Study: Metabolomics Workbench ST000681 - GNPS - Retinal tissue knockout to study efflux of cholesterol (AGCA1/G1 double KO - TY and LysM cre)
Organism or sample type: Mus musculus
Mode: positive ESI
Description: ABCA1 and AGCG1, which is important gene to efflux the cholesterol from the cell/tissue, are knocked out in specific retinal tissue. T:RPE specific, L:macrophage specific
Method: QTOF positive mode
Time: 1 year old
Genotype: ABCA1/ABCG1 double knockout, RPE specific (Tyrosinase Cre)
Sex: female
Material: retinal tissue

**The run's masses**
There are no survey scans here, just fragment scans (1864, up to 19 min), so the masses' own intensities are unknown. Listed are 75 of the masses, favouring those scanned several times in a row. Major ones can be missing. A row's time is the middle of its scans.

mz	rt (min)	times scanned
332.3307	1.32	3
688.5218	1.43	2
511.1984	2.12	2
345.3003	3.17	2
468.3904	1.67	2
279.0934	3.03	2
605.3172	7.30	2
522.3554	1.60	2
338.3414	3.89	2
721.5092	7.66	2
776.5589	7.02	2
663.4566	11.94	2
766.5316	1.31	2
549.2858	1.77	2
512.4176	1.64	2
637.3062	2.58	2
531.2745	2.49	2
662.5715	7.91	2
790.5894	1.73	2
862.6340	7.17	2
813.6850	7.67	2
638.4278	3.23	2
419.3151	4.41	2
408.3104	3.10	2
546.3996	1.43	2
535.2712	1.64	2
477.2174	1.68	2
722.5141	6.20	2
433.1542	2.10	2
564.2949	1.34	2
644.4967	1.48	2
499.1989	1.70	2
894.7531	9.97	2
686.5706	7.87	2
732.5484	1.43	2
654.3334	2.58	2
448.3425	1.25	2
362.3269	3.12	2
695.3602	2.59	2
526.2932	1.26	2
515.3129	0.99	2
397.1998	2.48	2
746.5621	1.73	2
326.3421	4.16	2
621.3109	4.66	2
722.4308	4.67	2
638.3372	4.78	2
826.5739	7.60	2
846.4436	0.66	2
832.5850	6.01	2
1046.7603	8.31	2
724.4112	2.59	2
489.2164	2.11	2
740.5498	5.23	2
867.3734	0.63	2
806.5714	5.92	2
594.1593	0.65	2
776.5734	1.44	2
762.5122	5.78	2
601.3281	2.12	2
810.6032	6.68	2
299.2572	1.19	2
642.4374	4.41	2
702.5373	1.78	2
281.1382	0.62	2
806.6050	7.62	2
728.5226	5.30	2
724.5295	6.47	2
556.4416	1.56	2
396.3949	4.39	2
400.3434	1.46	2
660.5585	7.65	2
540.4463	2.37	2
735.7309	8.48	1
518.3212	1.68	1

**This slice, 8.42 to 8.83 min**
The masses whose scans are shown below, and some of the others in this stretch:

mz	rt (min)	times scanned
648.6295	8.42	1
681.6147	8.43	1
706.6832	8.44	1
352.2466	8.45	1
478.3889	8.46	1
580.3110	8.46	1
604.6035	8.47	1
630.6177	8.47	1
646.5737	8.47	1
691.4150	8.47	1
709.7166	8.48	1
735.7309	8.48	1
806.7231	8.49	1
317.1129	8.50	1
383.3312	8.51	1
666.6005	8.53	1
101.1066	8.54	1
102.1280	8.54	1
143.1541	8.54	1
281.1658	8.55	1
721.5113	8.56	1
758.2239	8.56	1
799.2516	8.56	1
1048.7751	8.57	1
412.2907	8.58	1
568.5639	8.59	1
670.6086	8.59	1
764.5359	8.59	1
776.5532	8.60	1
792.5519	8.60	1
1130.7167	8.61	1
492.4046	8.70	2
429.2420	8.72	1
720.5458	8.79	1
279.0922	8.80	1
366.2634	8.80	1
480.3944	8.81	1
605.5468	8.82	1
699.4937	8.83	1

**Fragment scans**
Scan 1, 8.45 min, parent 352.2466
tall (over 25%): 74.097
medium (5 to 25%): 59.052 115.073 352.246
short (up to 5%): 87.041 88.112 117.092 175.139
Low-mass fragments fit 74.097 C4H12N+. No confident formula. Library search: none.

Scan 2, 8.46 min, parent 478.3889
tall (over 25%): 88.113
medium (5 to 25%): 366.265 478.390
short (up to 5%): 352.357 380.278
Best ion formula, uncertain: C29H52NO4+.
Assigned peaks:
  88.113 = C5H14N+
  366.265 = C21H36NO4+ (C8H16 lost)
  380.278 = C22H38NO4+ (C7H14 lost)
  478.390 = C29H52NO4+ (precursor)

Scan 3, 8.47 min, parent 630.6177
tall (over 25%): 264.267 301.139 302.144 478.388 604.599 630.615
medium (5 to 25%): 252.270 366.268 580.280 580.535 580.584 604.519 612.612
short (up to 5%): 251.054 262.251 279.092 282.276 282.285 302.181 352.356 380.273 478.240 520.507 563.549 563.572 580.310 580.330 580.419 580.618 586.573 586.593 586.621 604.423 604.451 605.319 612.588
Best ion formula, uncertain: C42H80NO2+.

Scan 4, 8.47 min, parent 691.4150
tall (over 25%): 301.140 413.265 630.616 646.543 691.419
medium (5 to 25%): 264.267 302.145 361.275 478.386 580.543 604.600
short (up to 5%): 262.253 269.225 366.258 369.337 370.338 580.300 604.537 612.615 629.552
Best ion formula, uncertain: C40H60NaO8+. A better scan would help confirm this.

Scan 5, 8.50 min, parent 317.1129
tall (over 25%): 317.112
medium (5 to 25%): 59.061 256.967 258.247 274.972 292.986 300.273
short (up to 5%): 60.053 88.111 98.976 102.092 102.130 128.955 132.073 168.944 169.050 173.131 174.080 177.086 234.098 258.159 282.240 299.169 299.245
Low-mass fragments fit 102.092 C5H12NO+, 88.111 C5H14N+. No confident formula. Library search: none.

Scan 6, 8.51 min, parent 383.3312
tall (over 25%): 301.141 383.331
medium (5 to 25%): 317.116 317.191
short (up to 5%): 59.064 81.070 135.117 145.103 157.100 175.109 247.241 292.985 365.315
Best ion formula, uncertain: C27H43O+. Possibly formed in the source.

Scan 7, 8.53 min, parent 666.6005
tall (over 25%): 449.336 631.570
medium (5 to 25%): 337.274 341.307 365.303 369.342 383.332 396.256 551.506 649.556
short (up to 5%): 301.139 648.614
The ion is C41H80NO5+. A better scan would help confirm this.

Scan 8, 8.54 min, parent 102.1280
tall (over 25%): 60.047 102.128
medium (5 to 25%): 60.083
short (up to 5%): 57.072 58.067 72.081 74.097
Best ion formula, uncertain: C6H16N+.

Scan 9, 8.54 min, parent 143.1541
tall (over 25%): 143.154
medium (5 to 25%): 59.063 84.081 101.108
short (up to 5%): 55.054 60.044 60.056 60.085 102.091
Likely formula C8H18N2 ([M+H]+, ion C8H19N2+).

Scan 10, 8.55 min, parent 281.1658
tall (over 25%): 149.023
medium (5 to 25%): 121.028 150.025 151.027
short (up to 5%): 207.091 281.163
Likely formula C16H22O4 ([M+H]+, ion C16H23O4+). The selected precursor is its M+2 isotope peak.

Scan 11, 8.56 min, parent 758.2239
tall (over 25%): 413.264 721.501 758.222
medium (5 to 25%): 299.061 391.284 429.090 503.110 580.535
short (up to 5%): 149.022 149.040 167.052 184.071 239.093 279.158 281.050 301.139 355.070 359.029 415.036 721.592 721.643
Likely siloxane background ion. A better scan would help confirm this.

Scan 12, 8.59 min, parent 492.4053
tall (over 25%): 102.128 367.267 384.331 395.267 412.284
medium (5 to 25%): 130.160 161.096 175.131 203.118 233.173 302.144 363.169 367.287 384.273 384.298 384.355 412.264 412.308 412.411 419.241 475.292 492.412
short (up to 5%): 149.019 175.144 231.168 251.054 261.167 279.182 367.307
Best ion formula, uncertain: C30H54NO4+. A better scan would help confirm this. Much of the strong signal is not assigned to this ion.

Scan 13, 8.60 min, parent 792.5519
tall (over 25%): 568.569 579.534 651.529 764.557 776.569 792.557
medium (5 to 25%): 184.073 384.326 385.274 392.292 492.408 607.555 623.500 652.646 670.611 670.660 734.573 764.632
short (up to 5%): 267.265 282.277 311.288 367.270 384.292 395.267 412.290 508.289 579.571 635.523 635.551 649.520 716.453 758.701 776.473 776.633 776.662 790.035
Best ion formula, uncertain: C45H79NO8P+. A better scan would help confirm this.
Assigned peaks:
  184.073 = C5H15NO4P+
  384.326 = C26H42NO+
  385.274 = C25H37O3+
  392.292 = C20H43NO4P+
  568.569 = C36H74NO3+
  579.534 = C37H71O4+
  579.571 = C38H75O3+
  635.551 = C40H76O3P+ (C5H3NO5 lost)
  764.557 = C44H79NO7P+ (CO lost)
  792.557 = C45H79NO8P+ (precursor)

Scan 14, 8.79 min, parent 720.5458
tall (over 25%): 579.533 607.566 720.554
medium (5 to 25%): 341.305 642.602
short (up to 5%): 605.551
Tentative formulas, best first: C39H80NO6P2+, score 0.61. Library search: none.

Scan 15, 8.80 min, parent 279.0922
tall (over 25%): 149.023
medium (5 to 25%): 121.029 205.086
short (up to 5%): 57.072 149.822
Best ion formula, uncertain: C18H16OP+. A better scan would help confirm this. Much of the strong signal is not assigned to this ion.

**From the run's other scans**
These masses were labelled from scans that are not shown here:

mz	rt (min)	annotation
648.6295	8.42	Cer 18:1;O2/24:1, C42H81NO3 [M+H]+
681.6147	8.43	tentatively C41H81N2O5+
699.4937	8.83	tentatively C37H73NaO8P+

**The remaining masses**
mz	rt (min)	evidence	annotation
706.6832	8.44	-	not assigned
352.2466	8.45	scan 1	not assigned
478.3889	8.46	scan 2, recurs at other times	tentatively C29H52NO4+ (perhaps background, or a peak's tail)
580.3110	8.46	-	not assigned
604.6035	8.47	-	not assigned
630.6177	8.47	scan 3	tentatively C42H80NO2+
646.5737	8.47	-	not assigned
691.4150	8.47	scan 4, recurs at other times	tentatively C40H60NaO8+ (perhaps background, or a peak's tail)
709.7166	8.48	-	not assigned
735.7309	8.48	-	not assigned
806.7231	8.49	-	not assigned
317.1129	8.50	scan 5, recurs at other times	not assigned (perhaps background, or a peak's tail)
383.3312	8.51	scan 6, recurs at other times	tentatively C27H43O+ (perhaps background, or a peak's tail)
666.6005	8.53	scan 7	probably C41H80NO5+
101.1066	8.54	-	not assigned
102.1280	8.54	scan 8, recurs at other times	tentatively C6H16N+ (perhaps background, or a peak's tail)
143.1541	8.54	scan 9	probably C8H18N2 [M+H]+
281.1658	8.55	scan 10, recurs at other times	perhaps an isotope peak of C16H23O4+ (perhaps background, or a peak's tail)
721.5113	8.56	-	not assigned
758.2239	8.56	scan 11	probably a siloxane background ion
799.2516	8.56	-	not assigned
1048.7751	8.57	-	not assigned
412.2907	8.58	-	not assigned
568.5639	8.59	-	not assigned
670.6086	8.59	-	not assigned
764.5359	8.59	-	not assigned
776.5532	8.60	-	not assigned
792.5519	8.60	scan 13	tentatively C45H79NO8P+
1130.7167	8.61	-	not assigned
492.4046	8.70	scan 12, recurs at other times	tentatively C30H54NO4+ (the spectrum may be mixed) (perhaps background, or a peak's tail)
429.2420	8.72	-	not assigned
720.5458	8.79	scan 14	not assigned
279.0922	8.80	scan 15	tentatively C18H16OP+ (the spectrum may be mixed)
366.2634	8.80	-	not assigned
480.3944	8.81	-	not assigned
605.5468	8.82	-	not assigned